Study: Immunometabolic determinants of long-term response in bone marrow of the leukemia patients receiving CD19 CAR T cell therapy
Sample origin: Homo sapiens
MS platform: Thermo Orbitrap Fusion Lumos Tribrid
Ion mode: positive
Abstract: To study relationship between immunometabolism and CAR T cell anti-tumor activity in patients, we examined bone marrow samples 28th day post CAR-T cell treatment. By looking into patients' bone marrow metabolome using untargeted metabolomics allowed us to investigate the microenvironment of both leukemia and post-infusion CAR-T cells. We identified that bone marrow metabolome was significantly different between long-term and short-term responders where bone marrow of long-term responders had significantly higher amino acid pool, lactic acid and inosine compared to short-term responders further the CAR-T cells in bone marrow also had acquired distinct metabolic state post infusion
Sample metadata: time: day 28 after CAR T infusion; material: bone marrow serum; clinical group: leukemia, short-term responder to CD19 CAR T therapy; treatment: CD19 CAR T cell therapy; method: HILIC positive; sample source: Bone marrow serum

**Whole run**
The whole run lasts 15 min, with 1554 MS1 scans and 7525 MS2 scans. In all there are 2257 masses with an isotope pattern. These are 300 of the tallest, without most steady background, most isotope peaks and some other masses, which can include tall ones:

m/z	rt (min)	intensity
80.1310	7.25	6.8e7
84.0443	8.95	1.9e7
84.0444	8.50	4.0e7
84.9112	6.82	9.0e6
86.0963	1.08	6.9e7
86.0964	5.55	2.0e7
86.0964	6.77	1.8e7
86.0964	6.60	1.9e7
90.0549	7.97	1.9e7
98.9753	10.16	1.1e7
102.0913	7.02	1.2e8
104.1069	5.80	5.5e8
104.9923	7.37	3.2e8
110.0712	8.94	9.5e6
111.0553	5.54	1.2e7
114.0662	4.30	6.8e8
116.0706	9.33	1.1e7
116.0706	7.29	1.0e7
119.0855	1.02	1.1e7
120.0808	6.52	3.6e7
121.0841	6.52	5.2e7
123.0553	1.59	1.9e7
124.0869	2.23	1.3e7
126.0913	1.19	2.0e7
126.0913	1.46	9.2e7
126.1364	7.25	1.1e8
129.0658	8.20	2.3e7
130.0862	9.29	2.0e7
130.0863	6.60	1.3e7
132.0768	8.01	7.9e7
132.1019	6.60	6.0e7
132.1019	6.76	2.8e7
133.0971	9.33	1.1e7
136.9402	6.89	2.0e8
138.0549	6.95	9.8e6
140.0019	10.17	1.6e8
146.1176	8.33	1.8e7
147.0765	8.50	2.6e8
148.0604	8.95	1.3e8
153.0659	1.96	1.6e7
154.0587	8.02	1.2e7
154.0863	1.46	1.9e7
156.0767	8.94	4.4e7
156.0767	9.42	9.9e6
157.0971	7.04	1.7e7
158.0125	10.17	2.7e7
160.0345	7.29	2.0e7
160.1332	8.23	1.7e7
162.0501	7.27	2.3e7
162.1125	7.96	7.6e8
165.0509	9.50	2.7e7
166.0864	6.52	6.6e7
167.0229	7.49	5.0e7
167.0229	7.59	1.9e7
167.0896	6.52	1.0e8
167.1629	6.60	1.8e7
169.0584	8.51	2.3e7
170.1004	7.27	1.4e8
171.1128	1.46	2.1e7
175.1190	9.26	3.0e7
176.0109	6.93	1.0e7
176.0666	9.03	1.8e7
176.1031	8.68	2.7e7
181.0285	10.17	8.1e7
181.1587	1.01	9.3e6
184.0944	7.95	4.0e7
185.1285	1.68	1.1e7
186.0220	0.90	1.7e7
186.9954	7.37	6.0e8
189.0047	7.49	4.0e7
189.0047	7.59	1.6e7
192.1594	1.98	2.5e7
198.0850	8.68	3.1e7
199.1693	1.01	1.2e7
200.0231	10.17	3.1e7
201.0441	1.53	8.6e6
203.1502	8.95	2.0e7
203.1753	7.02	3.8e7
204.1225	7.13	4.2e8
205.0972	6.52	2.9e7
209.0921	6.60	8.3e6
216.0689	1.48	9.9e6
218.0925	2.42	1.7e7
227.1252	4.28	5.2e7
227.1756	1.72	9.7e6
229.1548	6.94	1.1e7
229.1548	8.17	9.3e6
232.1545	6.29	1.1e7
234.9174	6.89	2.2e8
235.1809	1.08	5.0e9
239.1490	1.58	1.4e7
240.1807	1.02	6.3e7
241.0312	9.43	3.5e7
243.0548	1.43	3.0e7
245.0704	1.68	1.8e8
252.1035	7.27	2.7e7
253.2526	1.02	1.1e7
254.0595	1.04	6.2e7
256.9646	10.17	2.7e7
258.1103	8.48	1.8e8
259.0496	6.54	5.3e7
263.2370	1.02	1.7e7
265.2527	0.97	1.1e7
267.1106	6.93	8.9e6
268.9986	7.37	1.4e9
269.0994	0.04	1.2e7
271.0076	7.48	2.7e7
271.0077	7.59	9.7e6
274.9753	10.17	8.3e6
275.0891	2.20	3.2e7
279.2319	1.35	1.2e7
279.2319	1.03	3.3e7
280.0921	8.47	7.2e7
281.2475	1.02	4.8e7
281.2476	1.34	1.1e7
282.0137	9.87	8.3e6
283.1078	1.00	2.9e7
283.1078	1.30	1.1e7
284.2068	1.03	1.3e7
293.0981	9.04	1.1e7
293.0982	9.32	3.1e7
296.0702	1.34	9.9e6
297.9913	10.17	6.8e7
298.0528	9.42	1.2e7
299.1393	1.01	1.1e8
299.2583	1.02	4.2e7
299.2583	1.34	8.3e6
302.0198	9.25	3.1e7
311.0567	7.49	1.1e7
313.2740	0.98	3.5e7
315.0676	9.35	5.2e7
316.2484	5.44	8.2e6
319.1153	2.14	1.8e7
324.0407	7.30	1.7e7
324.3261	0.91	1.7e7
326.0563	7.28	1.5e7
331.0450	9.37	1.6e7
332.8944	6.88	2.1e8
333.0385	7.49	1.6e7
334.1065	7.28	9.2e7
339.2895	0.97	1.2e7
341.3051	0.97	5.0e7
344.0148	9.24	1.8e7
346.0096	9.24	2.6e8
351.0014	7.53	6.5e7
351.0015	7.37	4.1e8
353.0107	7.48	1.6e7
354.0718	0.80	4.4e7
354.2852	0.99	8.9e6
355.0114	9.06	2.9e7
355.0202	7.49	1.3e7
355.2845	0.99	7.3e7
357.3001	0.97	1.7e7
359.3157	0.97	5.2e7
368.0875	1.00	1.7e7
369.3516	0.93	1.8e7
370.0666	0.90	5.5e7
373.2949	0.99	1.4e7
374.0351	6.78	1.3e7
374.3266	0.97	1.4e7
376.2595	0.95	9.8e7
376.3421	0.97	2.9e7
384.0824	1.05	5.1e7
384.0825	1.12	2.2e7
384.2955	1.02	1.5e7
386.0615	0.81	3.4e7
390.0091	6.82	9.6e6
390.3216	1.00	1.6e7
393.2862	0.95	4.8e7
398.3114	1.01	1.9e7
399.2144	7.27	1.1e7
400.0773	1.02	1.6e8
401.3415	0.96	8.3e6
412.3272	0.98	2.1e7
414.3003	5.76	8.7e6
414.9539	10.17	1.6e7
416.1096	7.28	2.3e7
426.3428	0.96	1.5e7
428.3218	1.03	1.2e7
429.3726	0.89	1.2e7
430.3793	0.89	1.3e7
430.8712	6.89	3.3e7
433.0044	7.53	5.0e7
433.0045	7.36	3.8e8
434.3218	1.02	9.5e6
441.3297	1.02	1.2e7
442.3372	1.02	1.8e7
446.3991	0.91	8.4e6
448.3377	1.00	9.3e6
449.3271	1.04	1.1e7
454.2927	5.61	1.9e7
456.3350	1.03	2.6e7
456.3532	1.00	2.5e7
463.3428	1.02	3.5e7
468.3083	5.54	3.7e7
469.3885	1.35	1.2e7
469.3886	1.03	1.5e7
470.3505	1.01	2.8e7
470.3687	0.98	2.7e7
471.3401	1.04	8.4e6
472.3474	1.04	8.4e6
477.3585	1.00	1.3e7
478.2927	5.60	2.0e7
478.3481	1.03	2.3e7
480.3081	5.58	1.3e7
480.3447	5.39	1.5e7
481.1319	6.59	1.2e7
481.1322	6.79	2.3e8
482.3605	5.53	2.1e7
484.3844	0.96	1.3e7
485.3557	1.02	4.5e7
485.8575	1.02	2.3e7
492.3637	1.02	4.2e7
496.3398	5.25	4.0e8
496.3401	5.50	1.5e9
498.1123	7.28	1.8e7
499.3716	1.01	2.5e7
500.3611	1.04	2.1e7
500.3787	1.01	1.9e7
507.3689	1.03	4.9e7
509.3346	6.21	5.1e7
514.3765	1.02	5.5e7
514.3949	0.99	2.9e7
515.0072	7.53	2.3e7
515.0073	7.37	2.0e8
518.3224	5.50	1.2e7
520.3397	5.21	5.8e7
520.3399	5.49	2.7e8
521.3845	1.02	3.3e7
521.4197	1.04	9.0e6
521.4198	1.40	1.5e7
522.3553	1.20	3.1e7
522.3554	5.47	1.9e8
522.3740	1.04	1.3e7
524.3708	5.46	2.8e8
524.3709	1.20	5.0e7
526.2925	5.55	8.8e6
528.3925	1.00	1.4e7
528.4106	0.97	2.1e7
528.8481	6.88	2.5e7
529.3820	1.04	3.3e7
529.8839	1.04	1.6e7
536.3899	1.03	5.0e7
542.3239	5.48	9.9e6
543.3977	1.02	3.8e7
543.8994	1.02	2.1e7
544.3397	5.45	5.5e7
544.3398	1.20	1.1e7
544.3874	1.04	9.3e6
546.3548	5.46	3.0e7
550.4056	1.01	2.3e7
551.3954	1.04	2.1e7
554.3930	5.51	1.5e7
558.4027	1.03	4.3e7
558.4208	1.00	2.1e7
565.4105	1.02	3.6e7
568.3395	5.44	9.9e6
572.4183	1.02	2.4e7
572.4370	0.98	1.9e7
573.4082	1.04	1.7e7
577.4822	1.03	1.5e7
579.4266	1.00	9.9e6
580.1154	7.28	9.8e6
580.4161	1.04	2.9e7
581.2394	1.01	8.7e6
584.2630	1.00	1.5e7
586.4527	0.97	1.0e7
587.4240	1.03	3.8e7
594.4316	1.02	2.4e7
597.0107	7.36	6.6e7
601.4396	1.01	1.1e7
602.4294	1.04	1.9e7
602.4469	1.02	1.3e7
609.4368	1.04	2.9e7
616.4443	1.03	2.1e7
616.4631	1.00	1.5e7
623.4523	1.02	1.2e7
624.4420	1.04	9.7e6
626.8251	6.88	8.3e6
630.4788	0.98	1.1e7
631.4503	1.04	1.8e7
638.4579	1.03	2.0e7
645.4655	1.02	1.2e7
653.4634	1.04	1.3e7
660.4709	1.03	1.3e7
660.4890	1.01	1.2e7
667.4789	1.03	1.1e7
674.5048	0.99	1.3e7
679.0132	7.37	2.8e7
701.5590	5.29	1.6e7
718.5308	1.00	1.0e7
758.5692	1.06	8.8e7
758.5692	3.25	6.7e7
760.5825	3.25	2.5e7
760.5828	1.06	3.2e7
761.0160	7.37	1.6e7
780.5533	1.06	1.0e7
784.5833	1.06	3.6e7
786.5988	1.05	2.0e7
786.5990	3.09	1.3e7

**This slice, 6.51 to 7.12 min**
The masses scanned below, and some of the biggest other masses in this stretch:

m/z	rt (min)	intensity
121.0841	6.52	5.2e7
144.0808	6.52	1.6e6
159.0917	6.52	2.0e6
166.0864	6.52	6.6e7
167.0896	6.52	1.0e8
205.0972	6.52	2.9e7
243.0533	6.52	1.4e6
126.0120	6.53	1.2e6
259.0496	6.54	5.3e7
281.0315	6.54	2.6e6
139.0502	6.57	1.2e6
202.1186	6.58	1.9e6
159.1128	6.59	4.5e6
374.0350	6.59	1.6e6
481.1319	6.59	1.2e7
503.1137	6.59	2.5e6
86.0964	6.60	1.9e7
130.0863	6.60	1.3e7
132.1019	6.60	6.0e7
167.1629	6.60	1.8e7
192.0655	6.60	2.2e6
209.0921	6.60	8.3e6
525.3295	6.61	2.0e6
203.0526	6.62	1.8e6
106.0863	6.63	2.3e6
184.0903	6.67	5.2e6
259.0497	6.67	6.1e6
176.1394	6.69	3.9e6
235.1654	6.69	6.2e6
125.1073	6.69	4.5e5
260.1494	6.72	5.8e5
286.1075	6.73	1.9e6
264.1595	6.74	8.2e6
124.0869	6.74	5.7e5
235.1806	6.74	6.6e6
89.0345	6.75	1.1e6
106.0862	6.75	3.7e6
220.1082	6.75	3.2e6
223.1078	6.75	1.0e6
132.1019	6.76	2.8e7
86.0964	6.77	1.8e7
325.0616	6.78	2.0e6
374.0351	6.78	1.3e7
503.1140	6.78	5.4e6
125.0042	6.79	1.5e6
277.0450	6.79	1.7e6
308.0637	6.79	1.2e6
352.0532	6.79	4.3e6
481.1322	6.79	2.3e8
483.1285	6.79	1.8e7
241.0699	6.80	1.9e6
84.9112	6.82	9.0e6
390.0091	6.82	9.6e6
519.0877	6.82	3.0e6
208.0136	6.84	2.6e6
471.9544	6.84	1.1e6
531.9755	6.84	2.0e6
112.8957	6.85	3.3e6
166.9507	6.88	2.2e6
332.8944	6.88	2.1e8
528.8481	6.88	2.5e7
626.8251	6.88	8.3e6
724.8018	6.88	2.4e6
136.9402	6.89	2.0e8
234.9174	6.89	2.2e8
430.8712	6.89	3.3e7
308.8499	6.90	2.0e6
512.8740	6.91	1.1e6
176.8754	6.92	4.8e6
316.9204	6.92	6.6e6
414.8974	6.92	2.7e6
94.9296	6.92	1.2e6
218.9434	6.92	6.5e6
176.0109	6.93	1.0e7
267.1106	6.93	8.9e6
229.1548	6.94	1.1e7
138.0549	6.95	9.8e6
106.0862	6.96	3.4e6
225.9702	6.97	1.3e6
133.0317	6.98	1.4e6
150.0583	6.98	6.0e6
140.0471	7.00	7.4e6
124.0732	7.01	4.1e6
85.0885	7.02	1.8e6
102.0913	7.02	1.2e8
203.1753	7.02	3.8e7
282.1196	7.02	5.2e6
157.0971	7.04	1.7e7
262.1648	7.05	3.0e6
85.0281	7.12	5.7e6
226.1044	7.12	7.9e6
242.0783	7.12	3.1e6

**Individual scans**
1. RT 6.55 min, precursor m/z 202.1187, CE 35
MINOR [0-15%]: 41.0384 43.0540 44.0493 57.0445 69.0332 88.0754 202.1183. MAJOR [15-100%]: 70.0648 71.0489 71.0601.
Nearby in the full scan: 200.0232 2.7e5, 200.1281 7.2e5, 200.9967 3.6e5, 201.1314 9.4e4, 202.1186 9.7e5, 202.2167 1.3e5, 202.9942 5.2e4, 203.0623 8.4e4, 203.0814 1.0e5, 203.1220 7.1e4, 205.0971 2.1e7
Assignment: C8H16N3O3+; most likely C8H15N3O3 as [M+H]+. No structure assigned. (p = 0.97). Class: Carboxylic acids and derivatives.
Annotated peaks: 41.0384: C3H5+ | 43.0540: C3H7+ | 44.0493: C2H6N+ | 57.0445: C2H5N2+ | 69.0332: C4H5O+ | 70.0648: C4H8N+ | 71.0489: C4H7O+ | 71.0601: C3H7N2+ | 88.0754: C4H10NO+ | 202.1183: C8H16N3O3+ precursor
Ranked candidates for C8H15N3O3 [M+H]+: 2-Oxo-5-(3,3-dimethylguanidine-1-yl)pentanoic acid, CN(C)C(N)=NCCCC(=O)C(=O)O (26%) | 5-(3,3'-dimethylguanidino)-2-oxopentanoate, CN=C(NC)NCCCC(=O)C(=O)O (26%) | CN(C)NC=NCCCC(=O)C(=O)O (5%) | other (43%)

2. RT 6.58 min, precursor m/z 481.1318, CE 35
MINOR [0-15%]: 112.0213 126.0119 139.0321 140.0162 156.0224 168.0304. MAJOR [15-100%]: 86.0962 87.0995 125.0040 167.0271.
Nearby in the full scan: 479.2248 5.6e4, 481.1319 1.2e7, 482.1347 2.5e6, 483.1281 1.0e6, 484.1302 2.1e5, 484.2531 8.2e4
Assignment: The ion is C19H25N6O5S2+. (p = 1.00). Class: Lactams.
Annotated peaks: 86.0962: C5H12N+ | 112.0213: C5H6NS+ | 125.0040: C4H3N3S+• | 126.0119: C4H4N3S+ | 139.0321: C6H7N2S+ | 140.0162: C6H6NOS+ | 156.0224: C5H6N3OS+ | 167.0271: C7H7N2OS+

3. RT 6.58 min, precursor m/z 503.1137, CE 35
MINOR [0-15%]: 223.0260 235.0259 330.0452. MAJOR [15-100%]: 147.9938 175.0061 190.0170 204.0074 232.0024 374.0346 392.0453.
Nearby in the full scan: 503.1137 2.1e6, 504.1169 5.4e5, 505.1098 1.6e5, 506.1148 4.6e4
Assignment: Likely Cefepime, CON=C(C(=O)NC1C(=O)N2C(C(=O)[O-])=C(C[N+]3(C)CCCC3)CSC12)c1csc(N)n1 (C19H24N6O5S2, [M+Na]+). (p = 0.77). Class: Lactams.
Annotated peaks: 147.9938: C4H3N3NaS+ | 374.0346: C13H13N5NaO3S2+ | 392.0453: C13H15N5NaO4S2+
Ranked candidates for C19H24N6O5S2 [M+Na]+: Cefepime, CON=C(C(=O)NC1C(=O)N2C(C(=O)[O-])=C(C[N+]3(C)CCCC3)CSC12)c1csc(N)n1 (77%) | other (23%)

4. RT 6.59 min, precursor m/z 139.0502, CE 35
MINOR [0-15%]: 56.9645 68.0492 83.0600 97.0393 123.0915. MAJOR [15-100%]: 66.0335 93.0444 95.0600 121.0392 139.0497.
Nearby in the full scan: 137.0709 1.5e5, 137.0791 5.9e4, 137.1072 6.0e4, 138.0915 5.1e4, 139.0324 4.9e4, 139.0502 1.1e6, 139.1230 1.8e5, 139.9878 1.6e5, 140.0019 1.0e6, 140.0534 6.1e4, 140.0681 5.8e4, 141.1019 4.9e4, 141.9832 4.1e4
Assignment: Neutral formula C6H6N2O2 ([M+H]+); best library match Urocanic acid, SMILES O=C(O)C=Cc1c[nH]cn1. Belongs to Organoheterocyclic compounds / Azoles.
Annotated peaks: 66.0335: C4H4N+ | 68.0492: C4H6N+ | 93.0444: C5H5N2+ | 95.0600: C5H7N2+ | 97.0393: C4H5N2O+ | 121.0392: C6H5N2O+ | 139.0497: C6H7N2O2+ precursor

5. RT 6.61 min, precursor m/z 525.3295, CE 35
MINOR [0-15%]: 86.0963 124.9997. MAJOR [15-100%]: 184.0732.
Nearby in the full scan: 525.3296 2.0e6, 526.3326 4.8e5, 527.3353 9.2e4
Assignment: Likely the lipid PC 16:1 (C24H46NO8P, [M+NH4]+). (p = 0.80).
Annotated peaks: 86.0963: C5H12N+ | 124.9997: C2H6O4P+ | 184.0732: C5H15NO4P+

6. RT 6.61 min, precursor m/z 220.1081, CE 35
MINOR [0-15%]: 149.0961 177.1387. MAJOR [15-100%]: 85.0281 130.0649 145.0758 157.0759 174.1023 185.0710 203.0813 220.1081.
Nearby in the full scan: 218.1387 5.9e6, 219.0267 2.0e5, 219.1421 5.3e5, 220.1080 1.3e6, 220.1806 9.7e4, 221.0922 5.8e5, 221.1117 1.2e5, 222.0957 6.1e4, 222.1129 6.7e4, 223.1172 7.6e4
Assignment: C11H14N3O2+; most likely C11H13N3O2 as [M+H]+. No structure assigned. (p = 0.95).
Annotated peaks: 85.0281: C4H5O2+ | 130.0649: C9H8N+ | 145.0758: C9H9N2+ | 149.0961: C10H13O+ | 157.0759: C10H9N2+ | 174.1023: C10H12N3+ | 185.0710: C11H9N2O+ | 203.0813: C11H11N2O2+ | 220.1081: C11H14N3O2+ precursor
Ranked candidates for C11H13N3O2 [M+H]+: 4-amino-tryptophan, Nc1cccc2[nH]cc(CC(N)C(=O)O)c12 (7%) | NC(=O)C1CC2(O)c3ccccc3NC2N1 (4%) | O=C(O)C1NNC2c3cccnc3CCC12 (4%) | other (85%)

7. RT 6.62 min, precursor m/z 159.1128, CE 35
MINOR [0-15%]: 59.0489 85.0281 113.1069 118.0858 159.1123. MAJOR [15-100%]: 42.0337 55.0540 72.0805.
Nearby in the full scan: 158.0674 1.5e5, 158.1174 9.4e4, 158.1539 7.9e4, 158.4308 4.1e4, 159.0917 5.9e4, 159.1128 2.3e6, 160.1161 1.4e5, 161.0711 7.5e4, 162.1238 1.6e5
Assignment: C7H15N2O2+; most likely C7H14N2O2 as [M+H]+. No structure assigned. (p = 0.98). Class: Carboxylic acids and derivatives.
Annotated peaks: 42.0337: C2H4N+ | 55.0540: C4H7+ | 59.0489: C3H7O+ | 72.0805: C4H10N+ | 85.0281: C4H5O2+ | 113.1069: C6H13N2+ | 118.0858: C5H12NO2+ | 159.1123: C7H15N2O2+ precursor
Ranked candidates for C7H14N2O2 [M+H]+: C=C(N)NC(C(=O)O)C(C)C (in silico) (22%) | other (78%)

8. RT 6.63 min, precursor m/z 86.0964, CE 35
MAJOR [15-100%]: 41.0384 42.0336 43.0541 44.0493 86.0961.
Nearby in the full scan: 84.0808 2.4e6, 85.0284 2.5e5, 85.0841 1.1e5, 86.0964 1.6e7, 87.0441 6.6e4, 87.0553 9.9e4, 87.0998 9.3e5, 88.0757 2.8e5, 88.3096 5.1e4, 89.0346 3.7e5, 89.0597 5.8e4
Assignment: Elutes with scan 2, which has this ion among its fragments, so it may be a piece broken off in the ion source. Going by this scan only: The ion is C5H12N+. Possibly formed in the source. (p = 1.00).
Annotated peaks: 41.0384: C3H5+ | 42.0336: C2H4N+ | 43.0541: C3H7+ | 44.0493: C2H6N+ | 86.0961: C5H12N+ precursor

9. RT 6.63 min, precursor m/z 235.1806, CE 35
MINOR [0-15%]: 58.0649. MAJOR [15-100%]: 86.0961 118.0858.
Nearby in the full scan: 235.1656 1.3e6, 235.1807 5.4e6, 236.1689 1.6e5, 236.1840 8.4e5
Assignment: C14H23N2O+; most likely C14H22N2O as [M+H]+. No structure assigned. (p = 0.99).
Annotated peaks: 58.0649: C3H8N+ | 86.0961: C5H12N+

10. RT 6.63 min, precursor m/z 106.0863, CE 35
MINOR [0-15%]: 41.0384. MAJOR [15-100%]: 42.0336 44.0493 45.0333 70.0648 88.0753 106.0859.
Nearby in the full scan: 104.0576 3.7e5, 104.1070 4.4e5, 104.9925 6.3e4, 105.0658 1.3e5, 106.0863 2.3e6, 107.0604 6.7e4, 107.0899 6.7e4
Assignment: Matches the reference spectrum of Diethanolamine. Formula C4H11NO2, ion [M+H]+, structure OCCNCCO. Belongs to Organonitrogen compounds.
Annotated peaks: 41.0384: C3H5+ | 42.0336: C2H4N+ | 44.0493: C2H6N+ | 45.0333: C2H5O+ | 70.0648: C4H8N+ | 88.0753: C4H10NO+ | 106.0859: C4H12NO2+ precursor

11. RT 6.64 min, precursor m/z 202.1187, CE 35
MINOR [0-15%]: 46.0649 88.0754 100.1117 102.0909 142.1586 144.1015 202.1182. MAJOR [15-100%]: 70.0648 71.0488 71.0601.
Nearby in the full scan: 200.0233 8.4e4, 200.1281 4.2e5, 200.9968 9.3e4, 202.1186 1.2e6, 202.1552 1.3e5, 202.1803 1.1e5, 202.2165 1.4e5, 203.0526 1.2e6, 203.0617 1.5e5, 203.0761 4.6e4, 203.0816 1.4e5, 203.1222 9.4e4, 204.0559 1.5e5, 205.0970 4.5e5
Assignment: C8H16N3O3+; most likely C8H15N3O3 as [M+H]+. No structure assigned. (p = 0.95). Class: Carboxylic acids and derivatives.
Annotated peaks: 46.0649: C2H8N+ | 70.0648: C4H8N+ | 71.0488: C4H7O+ | 71.0601: C3H7N2+ | 88.0754: C4H10NO+ | 100.1117: C6H14N+ | 102.0909: C5H12NO+ | 144.1015: C7H14NO2+ | 202.1182: C8H16N3O3+ precursor
Ranked candidates for C8H15N3O3 [M+H]+: 2-Oxo-5-(3,3-dimethylguanidine-1-yl)pentanoic acid, CN(C)C(N)=NCCCC(=O)C(=O)O (25%) | 5-(3,3'-dimethylguanidino)-2-oxopentanoate, CN=C(NC)NCCCC(=O)C(=O)O (25%) | CN(C)NC=NCCCC(=O)C(=O)O (5%) | other (45%)

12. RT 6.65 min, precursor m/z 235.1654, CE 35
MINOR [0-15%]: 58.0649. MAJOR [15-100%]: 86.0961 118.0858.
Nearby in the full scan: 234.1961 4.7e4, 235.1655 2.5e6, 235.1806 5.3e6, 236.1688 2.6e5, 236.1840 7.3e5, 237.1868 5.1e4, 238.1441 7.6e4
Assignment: The ion is C10H23N2O4+. (p = 0.99). Class: Carboxylic acids and derivatives.
Annotated peaks: 58.0649: C3H8N+ | 86.0961: C5H12N+ | 118.0858: C5H12NO2+
Ranked candidates for C5H11NO2 [2M+H]+: VALINE, CC(C)C(N)C(=O)O (7%) | Norvaline, CCCC(N)C(=O)O (4%) | other (89%)

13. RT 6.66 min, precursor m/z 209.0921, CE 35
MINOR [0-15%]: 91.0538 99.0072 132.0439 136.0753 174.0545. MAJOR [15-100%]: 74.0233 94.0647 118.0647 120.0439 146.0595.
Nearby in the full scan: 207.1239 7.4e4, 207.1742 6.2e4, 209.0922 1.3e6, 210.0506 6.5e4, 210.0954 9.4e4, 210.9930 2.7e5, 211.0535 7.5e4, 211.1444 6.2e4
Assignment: Kynurenine, C10H12N2O3, [M+H]+, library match (level 2). SMILES Nc1ccccc1C(=O)CC(N)C(=O)O. Compound class: Organic oxygen compounds / Organooxygen compounds.
Annotated peaks: 74.0233: C2H4NO2+ | 91.0538: C7H7+ | 94.0647: C6H8N+ (piece *c1ccccc1N) | 99.0072: C4H3O3+ | 118.0647: C8H8N+ | 120.0439: C7H6NO+ (piece *C(=O)c1ccccc1N) | 132.0439: C8H6NO+ | 136.0753: C8H10NO+ (piece *CC(=O)c1ccccc1N) | 146.0595: C9H8NO+ | 174.0545: C10H8NO2+

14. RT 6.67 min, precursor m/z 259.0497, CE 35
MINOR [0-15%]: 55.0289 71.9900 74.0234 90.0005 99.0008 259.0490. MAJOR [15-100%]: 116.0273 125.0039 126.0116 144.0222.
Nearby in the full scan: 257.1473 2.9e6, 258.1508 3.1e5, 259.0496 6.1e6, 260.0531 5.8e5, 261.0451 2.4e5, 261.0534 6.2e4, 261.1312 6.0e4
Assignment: C8H11N4O4S+; most likely C8H10N4O4S as [M+H]+. No structure assigned. (p = 0.95).
Annotated peaks: 55.0289: C2H3N2+ | 71.9900: C2H2NS+ | 74.0234: C2H4NO2+ | 90.0005: C2H4NOS+ | 99.0008: C3H3N2S+ | 116.0273: C3H6N3S+ | 125.0039: C4H3N3S+• | 126.0116: C4H4N3S+ | 144.0222: C4H6N3OS+ | 259.0490: C8H11N4O4S+ precursor
Ranked candidates for C8H10N4O4S [M+H]+: CON=C(C(=O)NCC(=O)O)c1csc(N)n1 (in silico) (20%) | Nc1nc(C(C=O)=NOCC(N)C(=O)O)cs1 (4%) | other (76%)

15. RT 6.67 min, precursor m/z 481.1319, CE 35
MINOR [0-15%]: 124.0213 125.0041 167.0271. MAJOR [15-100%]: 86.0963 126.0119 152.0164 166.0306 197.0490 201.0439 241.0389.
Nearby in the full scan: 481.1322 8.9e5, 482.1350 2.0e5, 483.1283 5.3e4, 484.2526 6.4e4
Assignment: Appears at about the same time as scan 3, and together they fit one molecule, C19H24N6O5S2, as [M+Na]+ there and [M+H]+ here. From this scan alone: Formula C19H25N6O5S2, ion [M]+. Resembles Cefepime (n1c(C(=NOC)C(=O)NC2C(=O)N3C(C(=O)O)=C(C[N+]4(C)CCCC4)CSC23)csc1N) but not peak for peak; possibly an isomer. Class: Lactams.
Annotated peaks: 86.0963: C5H12N+ | 124.0213: C6H6NS+ | 125.0041: C4H3N3S+• | 126.0119: C4H4N3S+ | 152.0164: C7H6NOS+ | 167.0271: C7H7N2OS+ | 197.0490: C7H9N4OS+

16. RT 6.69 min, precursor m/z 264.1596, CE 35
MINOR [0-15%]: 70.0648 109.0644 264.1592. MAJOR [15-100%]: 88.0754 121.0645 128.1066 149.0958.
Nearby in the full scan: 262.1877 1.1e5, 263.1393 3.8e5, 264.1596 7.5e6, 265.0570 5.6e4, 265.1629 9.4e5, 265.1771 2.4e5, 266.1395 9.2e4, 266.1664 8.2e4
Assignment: The ion is C15H22NO3+. (p = 1.00). Class: Organooxygen compounds.
Annotated peaks: 70.0648: C4H8N+ | 88.0754: C4H10NO+ | 109.0644: C7H9O+ | 121.0645: C8H9O+ | 128.1066: C7H14NO+ | 149.0958: C10H13O+ | 264.1592: C15H22NO3+ precursor

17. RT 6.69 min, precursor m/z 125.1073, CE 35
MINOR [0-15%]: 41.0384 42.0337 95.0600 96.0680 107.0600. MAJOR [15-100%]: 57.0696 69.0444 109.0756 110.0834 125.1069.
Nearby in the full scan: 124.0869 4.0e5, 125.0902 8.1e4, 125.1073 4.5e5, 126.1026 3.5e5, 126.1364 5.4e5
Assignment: The ion is C7H13N2+. (p = 1.00). Class: Azoles.
Annotated peaks: 41.0384: C3H5+ | 42.0337: C2H4N+ | 57.0696: C4H9+ | 69.0444: C3H5N2+ | 95.0600: C5H7N2+ | 109.0756: C6H9N2+ | 125.1069: C7H13N2+ precursor

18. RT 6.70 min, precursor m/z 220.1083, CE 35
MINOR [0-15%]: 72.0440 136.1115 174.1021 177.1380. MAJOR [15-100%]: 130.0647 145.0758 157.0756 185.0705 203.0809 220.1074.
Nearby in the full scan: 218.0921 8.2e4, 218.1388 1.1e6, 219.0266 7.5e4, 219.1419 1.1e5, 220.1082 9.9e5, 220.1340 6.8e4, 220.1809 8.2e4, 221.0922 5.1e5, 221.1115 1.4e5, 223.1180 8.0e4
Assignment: C11H14N3O2+; most likely C11H13N3O2 as [M+H]+. No structure assigned. (p = 0.97).
Annotated peaks: 72.0440: C3H6NO+ | 130.0647: C9H8N+ | 136.1115: C9H14N+ | 145.0758: C9H9N2+ | 157.0756: C10H9N2+ | 174.1021: C10H12N3+ | 185.0705: C11H9N2O+ | 203.0809: C11H11N2O2+ | 220.1074: C11H14N3O2+ precursor

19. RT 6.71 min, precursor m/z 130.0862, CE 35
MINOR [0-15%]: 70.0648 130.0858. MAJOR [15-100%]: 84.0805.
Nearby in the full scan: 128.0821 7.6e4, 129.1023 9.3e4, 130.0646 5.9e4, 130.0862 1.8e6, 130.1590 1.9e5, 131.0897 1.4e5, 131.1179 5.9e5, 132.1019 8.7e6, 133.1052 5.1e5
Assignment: C6H12NO2+; most likely C6H11NO2 as [M+H]+. No structure assigned. (p = 0.97). Class: Carboxylic acids and derivatives.
Annotated peaks: 70.0648: C4H8N+ | 84.0805: C5H10N+ | 130.0858: C6H12NO2+ precursor
Ranked candidates for C6H11NO2 [M+H]+: Pipecolic acid, O=C(O)C1CCCCN1 (39%) | other (61%)

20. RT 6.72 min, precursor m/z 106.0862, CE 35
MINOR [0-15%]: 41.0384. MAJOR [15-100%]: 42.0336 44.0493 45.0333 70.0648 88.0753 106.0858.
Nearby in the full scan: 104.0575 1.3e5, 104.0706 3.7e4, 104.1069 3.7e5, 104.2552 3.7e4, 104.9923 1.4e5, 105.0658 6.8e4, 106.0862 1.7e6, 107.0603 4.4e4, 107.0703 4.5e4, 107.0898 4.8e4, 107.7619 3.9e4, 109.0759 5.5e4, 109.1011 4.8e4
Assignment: [M+H]+ of Diethanolamine (C4H11NO2); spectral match. OCCNCCO. Compound class: Organic nitrogen compounds > Organonitrogen compounds.
Annotated peaks: 41.0384: C3H5+ | 42.0336: C2H4N+ | 44.0493: C2H6N+ | 45.0333: C2H5O+ | 70.0648: C4H8N+ | 88.0753: C4H10NO+ | 106.0858: C4H12NO2+ precursor

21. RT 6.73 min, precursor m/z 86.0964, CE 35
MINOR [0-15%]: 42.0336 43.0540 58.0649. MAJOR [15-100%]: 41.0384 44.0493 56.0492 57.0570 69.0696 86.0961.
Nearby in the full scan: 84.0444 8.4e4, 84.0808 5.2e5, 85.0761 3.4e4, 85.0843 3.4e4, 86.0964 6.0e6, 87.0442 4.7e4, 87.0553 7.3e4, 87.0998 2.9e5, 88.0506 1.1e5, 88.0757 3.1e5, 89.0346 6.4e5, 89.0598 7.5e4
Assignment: The ion is C5H12N+. Possibly formed in the source. (p = 1.00).
Annotated peaks: 41.0384: C3H5+ | 42.0336: C2H4N+ | 43.0540: C3H7+ | 44.0493: C2H6N+ | 56.0492: C3H6N+ | 58.0649: C3H8N+ | 69.0696: C5H9+ | 86.0961: C5H12N+ precursor

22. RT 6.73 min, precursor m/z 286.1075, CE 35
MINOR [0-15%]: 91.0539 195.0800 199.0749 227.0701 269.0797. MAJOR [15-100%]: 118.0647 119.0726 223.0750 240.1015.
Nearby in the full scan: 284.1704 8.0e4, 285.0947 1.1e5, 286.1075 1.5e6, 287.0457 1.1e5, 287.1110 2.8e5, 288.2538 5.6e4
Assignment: C16H16NO4+; most likely C16H15NO4 as [M+H]+. No structure assigned. (p = 0.82).
Annotated peaks: 91.0539: C7H7+ | 118.0647: C8H8N+ | 119.0726: C8H9N+• | 195.0800: C14H11O+ | 199.0749: C13H11O2+ | 223.0750: C15H11O2+ | 227.0701: C14H11O3+ | 240.1015: C15H14NO2+ | 269.0797: C16H13O4+
Ranked candidates for C16H15NO4 [M+H]+: NC(Cc1ccc(Oc2ccc(C=O)cc2)cc1)C(=O)O (in silico) (18%) | other (82%)

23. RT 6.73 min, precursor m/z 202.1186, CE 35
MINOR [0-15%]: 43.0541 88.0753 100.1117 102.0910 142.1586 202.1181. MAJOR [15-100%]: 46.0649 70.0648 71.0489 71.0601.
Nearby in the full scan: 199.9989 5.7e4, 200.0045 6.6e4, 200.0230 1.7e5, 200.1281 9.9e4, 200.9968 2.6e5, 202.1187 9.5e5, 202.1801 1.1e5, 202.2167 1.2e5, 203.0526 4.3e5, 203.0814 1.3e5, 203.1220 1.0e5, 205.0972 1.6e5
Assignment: Formula C8H15N3O3, ion [M+H]+. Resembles 2-Oxo-5-(3,3-dimethylguanidine-1-yl)pentanoic acid (CN(C)C(=N)NCCCC(=O)C(=O)O) but not peak for peak; possibly an isomer.
Annotated peaks: 70.0648: C4H8N+ | 71.0601: C3H7N2+ | 202.1181: C8H16N3O3+ precursor

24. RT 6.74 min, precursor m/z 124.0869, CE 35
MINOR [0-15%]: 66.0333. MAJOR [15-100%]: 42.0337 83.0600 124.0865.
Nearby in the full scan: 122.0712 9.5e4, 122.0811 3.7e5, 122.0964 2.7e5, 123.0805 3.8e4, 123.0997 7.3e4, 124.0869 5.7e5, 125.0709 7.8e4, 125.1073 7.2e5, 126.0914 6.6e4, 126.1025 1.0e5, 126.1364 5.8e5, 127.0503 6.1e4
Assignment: The ion is C6H10N3+. (p = 0.98).
Annotated peaks: 42.0337: C2H4N+ | 66.0333: C4H4N+ | 83.0600: C4H7N2+ | 124.0865: C6H10N3+ precursor

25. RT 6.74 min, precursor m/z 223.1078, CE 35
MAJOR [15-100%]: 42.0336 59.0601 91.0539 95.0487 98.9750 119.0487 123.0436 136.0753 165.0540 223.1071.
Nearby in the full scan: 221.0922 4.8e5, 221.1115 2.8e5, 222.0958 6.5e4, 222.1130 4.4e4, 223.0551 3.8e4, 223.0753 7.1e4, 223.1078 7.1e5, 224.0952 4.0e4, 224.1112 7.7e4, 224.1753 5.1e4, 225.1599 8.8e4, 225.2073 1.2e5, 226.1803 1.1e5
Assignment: C11H15N2O3+; most likely C11H14N2O3 as [M+H]+. No structure assigned. (p = 1.00). Class: Carboxylic acids and derivatives.
Annotated peaks: 42.0336: C2H4N+ | 59.0601: C2H7N2+ | 91.0539: C7H7+ | 95.0487: C6H7O+ | 119.0487: C8H7O+ | 123.0436: C7H7O2+ | 136.0753: C8H10NO+ | 165.0540: C9H9O3+ | 223.1071: C11H15N2O3+ precursor
Ranked candidates for C11H14N2O3 [M+H]+: CC(N)=NC(Cc1ccc(O)cc1)C(=O)O (in silico) (18%) | other (82%)

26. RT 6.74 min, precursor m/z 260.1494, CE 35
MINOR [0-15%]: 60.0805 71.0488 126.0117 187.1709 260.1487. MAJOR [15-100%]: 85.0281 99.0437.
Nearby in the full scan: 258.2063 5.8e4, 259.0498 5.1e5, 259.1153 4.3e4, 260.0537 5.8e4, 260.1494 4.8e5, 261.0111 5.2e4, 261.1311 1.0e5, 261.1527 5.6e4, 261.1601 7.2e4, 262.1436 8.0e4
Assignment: acylcarnitine; CAR 5:1;O; C12H21NO5; [M+H]+.
Annotated peaks: 60.0805: C3H10N+ | 71.0488: C4H7O+ | 85.0281: C4H5O2+ | 99.0437: C5H7O2+ | 260.1487: C12H22NO5+ precursor

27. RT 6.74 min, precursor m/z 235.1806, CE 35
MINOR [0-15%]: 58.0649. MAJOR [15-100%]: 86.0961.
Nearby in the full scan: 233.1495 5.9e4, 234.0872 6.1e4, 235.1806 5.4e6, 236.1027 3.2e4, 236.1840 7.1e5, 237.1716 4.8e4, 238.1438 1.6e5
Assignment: C14H23N2O+; most likely C14H22N2O as [M+H]+. No structure assigned. (p = 0.99).
Annotated peaks: 58.0649: C3H8N+ | 86.0961: C5H12N+

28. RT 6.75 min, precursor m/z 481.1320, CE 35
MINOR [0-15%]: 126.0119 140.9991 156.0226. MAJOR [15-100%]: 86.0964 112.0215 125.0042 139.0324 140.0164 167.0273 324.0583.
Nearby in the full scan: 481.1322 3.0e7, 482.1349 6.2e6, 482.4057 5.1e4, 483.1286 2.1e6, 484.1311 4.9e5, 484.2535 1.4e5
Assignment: The ion is C19H25N6O5S2+. (p = 1.00). Class: Lactams.
Annotated peaks: 86.0964: C5H12N+ | 112.0215: C5H6NS+ | 126.0119: C4H4N3S+ | 139.0324: C6H7N2S+ | 140.0164: C6H6NOS+ | 156.0226: C5H6N3OS+ | 167.0273: C7H7N2OS+ | 324.0583: C14H16N2O3S2+•

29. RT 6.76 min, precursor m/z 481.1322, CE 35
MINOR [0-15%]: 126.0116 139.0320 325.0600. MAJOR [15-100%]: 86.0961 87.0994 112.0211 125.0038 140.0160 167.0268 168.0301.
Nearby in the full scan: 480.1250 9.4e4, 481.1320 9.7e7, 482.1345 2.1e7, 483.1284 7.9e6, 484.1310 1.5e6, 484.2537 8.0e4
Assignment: The ion is C19H25N6O5S2+. (p = 1.00). Class: Lactams.
Annotated peaks: 86.0961: C5H12N+ | 112.0211: C5H6NS+ | 125.0038: C4H3N3S+• | 126.0116: C4H4N3S+ | 139.0320: C6H7N2S+ | 140.0160: C6H6NOS+ | 167.0268: C7H7N2OS+ | 325.0600: C12H13N4O5S+

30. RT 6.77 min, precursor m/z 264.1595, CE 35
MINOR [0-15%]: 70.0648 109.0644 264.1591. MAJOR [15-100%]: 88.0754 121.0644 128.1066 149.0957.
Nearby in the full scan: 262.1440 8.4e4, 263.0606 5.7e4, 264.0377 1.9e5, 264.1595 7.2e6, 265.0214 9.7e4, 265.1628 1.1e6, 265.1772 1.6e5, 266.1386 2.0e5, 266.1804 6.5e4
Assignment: The ion is C15H22NO3+. (p = 1.00). Class: Organooxygen compounds.
Annotated peaks: 70.0648: C4H8N+ | 88.0754: C4H10NO+ | 109.0644: C7H9O+ | 121.0644: C8H9O+ | 128.1066: C7H14NO+ | 149.0957: C10H13O+ | 264.1591: C15H22NO3+ precursor

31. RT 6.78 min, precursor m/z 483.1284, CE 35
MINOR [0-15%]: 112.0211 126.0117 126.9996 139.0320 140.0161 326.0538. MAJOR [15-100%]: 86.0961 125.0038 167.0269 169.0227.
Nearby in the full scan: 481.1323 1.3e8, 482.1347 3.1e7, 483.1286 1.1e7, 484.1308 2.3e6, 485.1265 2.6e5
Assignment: By mass alone: 86.0961 C5H12N+. Commonly read as 86.0961 (leucine or isoleucine immonium), though other structures fit. No formula scored well. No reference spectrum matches.

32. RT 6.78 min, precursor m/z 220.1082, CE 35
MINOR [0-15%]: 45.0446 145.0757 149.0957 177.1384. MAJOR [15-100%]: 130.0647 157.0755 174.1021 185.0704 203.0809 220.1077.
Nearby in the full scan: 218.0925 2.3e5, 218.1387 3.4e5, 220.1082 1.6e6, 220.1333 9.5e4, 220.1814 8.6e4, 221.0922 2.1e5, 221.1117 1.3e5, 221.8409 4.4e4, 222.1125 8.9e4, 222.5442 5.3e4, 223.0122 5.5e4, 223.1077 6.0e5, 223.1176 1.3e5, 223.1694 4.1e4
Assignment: C11H14N3O2+; most likely C11H13N3O2 as [M+H]+. No structure assigned. (p = 0.97).
Annotated peaks: 130.0647: C9H8N+ | 145.0757: C9H9N2+ | 149.0957: C10H13O+ | 157.0755: C10H9N2+ | 174.1021: C10H12N3+ | 185.0704: C11H9N2O+ | 203.0809: C11H11N2O2+ | 220.1077: C11H14N3O2+ precursor

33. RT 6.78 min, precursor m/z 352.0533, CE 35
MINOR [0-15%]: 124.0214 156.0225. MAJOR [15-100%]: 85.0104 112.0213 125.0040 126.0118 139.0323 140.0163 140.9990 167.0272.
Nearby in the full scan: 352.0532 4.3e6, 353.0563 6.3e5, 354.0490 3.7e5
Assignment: Ion C13H14N5O3S2+; neutral C13H13N5O3S2, RDBE 10; structure open.
Annotated peaks: 85.0104: C4H5S+ | 112.0213: C5H6NS+ | 124.0214: C6H6NS+ | 125.0040: C4H3N3S+• | 126.0118: C4H4N3S+ | 139.0323: C6H7N2S+ | 140.0163: C6H6NOS+ | 140.9990: C4H3N3OS+• | 156.0225: C5H6N3OS+ | 167.0272: C7H7N2OS+

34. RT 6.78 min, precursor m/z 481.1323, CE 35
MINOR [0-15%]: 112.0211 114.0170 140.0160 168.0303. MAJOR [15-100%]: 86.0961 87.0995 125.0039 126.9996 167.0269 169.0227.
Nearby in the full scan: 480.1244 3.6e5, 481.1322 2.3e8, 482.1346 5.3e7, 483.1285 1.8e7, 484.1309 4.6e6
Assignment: The ion is C19H25N6O5S2+. (p = 0.91). Class: Lactams.
Annotated peaks: 86.0961: C5H12N+ | 112.0211: C5H6NS+ | 125.0039: C4H3N3S+• | 140.0160: C6H6NOS+ | 167.0269: C7H7N2OS+

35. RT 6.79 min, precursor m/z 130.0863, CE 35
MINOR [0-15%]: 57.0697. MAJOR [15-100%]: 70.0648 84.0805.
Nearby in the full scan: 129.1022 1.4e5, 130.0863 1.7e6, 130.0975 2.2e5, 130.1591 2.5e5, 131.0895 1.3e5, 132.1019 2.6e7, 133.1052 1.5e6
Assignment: C6H12NO2+; most likely C6H11NO2 as [M+H]+. No structure assigned. (p = 0.96). Class: Carboxylic acids and derivatives.
Annotated peaks: 57.0697: C4H9+ | 70.0648: C4H8N+ | 84.0805: C5H10N+
Ranked candidates for C6H11NO2 [M+H]+: Pipecolic acid, O=C(O)C1CCCCN1 (38%) | other (62%)

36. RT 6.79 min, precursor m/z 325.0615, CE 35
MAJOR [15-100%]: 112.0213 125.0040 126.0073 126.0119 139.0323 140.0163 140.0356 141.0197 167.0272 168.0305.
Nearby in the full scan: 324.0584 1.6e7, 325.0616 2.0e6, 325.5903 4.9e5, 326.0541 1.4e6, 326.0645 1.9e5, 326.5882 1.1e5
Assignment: No formula scored well. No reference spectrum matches.

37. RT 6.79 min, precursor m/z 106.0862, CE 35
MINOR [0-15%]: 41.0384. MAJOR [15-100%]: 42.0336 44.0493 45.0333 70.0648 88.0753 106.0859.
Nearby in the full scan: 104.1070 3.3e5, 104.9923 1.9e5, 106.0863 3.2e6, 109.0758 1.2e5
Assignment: Diethanolamine, C4H11NO2, [M+H]+, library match (level 2). SMILES OCCNCCO. (Organic nitrogen compounds > Organonitrogen compounds).
Annotated peaks: 41.0384: C3H5+ | 42.0336: C2H4N+ | 44.0493: C2H6N+ | 45.0333: C2H5O+ | 70.0648: C4H8N+ | 88.0753: C4H10NO+ | 106.0859: C4H12NO2+ precursor

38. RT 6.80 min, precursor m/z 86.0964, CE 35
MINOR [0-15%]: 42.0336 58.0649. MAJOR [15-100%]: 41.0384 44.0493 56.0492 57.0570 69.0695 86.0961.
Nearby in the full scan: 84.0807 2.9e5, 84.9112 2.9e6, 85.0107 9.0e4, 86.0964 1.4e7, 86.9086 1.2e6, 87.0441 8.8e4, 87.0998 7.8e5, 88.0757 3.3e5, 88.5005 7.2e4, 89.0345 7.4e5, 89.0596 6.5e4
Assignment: Elutes with scan 28, which has this ion among its fragments, so it may be a piece formed before the scan. Without that clue: The ion is C5H12N+. Possibly formed in the source. (p = 1.00).
Annotated peaks: 41.0384: C3H5+ | 42.0336: C2H4N+ | 44.0493: C2H6N+ | 56.0492: C3H6N+ | 58.0649: C3H8N+ | 69.0695: C5H9+ | 86.0961: C5H12N+ precursor

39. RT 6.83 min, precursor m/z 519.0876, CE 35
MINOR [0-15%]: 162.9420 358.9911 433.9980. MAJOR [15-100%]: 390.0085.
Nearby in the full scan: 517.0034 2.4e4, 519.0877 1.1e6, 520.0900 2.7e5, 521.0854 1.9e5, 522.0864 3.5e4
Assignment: [M+K]+ of C19H24N6O5S2; a weak lead is CON=C(C(=O)NC1C(=O)N2C(C(=O)[O-])C(C[N+]3(C)CCCC3)=CSC12)c1csc(N)n1 or something close to it. (p = 0.51). Class: Lactams. Another ion of the same compound would help confirm this.
Annotated peaks: 358.9911: C14H12KN2O3S2+ | 390.0085: C13H13KN5O3S2+ | 433.9980: C14H13KN5O5S2+

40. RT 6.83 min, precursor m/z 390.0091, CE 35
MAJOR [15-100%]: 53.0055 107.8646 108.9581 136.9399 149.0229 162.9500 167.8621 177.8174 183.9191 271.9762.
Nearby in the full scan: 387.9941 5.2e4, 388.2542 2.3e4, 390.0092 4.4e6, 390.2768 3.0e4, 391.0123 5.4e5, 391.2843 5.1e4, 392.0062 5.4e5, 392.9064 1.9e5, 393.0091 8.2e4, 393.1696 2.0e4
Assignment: Likely inorganic or metal-containing ion. (p = 0.65)

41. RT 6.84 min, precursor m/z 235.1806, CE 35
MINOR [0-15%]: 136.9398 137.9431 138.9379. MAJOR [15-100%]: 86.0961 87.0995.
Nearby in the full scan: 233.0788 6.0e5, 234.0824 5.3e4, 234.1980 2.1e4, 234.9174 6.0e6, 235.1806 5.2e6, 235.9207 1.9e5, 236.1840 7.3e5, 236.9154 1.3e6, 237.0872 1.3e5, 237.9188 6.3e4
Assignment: C14H23N2O+; most likely C14H22N2O as [M+H]+. No structure assigned. (p = 0.98). Class: Benzene and substituted derivatives.
Annotated peaks: 86.0961: C5H12N+

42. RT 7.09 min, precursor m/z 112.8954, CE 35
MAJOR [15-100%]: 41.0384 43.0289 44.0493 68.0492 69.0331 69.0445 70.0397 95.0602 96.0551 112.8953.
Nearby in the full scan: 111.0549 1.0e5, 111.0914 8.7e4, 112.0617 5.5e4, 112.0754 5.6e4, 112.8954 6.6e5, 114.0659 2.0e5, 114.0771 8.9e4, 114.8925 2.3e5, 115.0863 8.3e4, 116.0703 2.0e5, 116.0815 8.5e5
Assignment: No formula scored well. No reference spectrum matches.

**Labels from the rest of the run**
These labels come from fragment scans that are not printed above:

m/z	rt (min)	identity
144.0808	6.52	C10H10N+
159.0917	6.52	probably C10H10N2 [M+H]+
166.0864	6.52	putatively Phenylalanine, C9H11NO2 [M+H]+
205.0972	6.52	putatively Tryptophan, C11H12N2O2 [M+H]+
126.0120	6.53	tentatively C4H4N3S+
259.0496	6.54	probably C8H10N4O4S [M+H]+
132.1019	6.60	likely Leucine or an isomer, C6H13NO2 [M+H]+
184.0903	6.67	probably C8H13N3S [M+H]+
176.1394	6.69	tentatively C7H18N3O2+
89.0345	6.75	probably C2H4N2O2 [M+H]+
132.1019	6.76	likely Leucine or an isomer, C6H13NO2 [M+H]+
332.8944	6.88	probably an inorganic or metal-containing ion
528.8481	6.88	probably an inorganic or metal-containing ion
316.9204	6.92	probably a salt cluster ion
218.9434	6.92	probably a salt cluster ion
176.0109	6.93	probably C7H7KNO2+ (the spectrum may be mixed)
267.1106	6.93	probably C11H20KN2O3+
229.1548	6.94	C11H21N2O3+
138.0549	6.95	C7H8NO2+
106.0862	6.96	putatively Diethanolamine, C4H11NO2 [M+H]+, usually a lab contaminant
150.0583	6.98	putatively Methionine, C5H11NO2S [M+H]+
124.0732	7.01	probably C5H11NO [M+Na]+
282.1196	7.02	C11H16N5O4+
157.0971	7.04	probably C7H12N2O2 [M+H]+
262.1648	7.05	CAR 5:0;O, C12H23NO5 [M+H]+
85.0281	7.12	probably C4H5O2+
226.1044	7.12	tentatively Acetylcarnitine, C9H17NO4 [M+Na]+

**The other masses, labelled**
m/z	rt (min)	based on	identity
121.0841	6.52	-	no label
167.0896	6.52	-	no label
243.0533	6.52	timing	probably [M+K]+ of the molecule that gives 205.0972 (putatively Tryptophan)
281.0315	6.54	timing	probably [M+Na]+ of the molecule that gives 259.0496 (C8H10N4O4S)
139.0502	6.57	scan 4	putatively Urocanic acid, C6H6N2O2 [M+H]+
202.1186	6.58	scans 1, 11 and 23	tentatively 2-Oxo-5-(3,3-dimethylguanidine-1-yl)pentanoic acid or an isomer, C8H15N3O3 [M+H]+
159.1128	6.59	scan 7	probably C7H14N2O2 [M+H]+
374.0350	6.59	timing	probably an in-source fragment of the molecule that gives 503.1137 (likely Cefepime)
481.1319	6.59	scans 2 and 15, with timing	tentatively Cefepime or an isomer, C19H25N6O5S2 [M]+, though it may just be [M+H]+ of the molecule that gives 503.1137 (likely Cefepime)
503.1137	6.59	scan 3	likely Cefepime, C19H24N6O5S2 [M+Na]+
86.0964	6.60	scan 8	C5H12N+
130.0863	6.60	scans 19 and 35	probably C6H11NO2 [M+H]+
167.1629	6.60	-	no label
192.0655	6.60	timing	probably [M+H-NH3]+ of the molecule that gives 209.0921 (putatively Kynurenine)
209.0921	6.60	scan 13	putatively Kynurenine, C10H12N2O3 [M+H]+
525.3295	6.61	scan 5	likely PC 16:1, C24H46NO8P [M+NH4]+
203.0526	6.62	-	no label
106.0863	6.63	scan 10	putatively Diethanolamine, C4H11NO2 [M+H]+, usually a lab contaminant
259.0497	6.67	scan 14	probably C8H10N4O4S [M+H]+
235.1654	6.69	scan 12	C10H23N2O4+
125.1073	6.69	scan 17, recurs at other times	C7H13N2+ (perhaps background, or a peak's tail)
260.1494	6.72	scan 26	CAR 5:1;O, C12H21NO5 [M+H]+
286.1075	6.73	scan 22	probably C16H15NO4 [M+H]+
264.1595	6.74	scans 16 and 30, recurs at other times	C15H22NO3+ (perhaps background, or a peak's tail)
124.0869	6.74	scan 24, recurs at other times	C6H10N3+ (perhaps background, or a peak's tail)
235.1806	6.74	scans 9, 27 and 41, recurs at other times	probably C14H22N2O [M+H]+ (perhaps background, or a peak's tail)
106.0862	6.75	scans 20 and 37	putatively Diethanolamine, C4H11NO2 [M+H]+, usually a lab contaminant
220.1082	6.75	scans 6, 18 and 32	probably C11H13N3O2 [M+H]+
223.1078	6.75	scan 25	probably C11H14N2O3 [M+H]+
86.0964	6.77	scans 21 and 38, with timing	C5H12N+, probably an in-source fragment of the molecule that gives 481.1322 (C19H25N6O5S2+)
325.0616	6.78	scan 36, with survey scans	probably an isotope peak of 324.0584
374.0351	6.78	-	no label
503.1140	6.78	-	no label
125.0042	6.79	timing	probably an in-source fragment of the molecule that gives 481.1322 (C19H25N6O5S2+)
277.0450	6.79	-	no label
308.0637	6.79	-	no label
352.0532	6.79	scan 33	C13H14N5O3S2+
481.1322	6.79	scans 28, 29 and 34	C19H25N6O5S2+
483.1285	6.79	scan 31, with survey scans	probably an isotope peak of 481.1322
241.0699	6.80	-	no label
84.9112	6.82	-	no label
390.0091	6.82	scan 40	probably an inorganic or metal-containing ion
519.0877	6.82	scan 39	tentatively CON=C(C(=O)NC1C(=O)N2C(C(=O)[O-])C(C[N+]3(C)CCCC3)=CSC12)c1csc(N)n1 or an isomer, C19H24N6O5S2 [M+K]+
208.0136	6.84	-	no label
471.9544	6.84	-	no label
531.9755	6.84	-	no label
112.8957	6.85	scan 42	no label
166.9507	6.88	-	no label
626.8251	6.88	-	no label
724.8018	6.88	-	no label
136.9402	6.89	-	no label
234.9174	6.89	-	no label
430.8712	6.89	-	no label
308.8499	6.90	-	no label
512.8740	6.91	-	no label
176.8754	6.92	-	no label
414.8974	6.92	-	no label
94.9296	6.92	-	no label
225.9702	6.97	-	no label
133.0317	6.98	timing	probably [M+H-NH3]+ of the molecule that gives 150.0583 (putatively Methionine)
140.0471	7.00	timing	probably [M+K]+ of the molecule that gives 124.0732 (C5H11NO)
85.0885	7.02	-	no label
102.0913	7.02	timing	probably [M+H]+ of the molecule that gives 124.0732 (C5H11NO)
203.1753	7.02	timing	probably [2M+H]+ of the molecule that gives 124.0732 (C5H11NO)
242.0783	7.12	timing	probably [M+K]+ of the molecule that gives 226.1044 (tentatively Acetylcarnitine)

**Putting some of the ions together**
- At 6.52 min, 2 masses probably come from one molecule, putatively Tryptophan (C11H12N2O2): 205.0972 [M+H]+ and 243.0533 [M+K]+.
- At 6.54 min, 2 masses probably come from one molecule, C8H10N4O4S: 259.0496 [M+H]+ and 281.0315 [M+Na]+.
- At 6.59 min, 2 masses probably come from one molecule, likely Cefepime (C19H24N6O5S2): 503.1137 [M+Na]+ and 374.0350 fragment.
- At 6.60 min, 2 masses probably come from one molecule, putatively Kynurenine (C10H12N2O3): 209.0921 [M+H]+ and 192.0655 [M+H-NH3]+.
- At 6.98 min, 2 masses probably come from one molecule, putatively Methionine (C5H11NO2S): 150.0583 [M+H]+ and 133.0317 [M+H-NH3]+.
- At 7.01 min, 4 masses probably come from one molecule, C5H11NO: 124.0732 [M+Na]+, 102.0913 [M+H]+, 140.0471 [M+K]+ and 203.1753 [2M+H]+.
- At 7.12 min, 2 masses probably come from one molecule, tentatively Acetylcarnitine (C9H17NO4): 226.1044 [M+Na]+ and 242.0783 [M+K]+.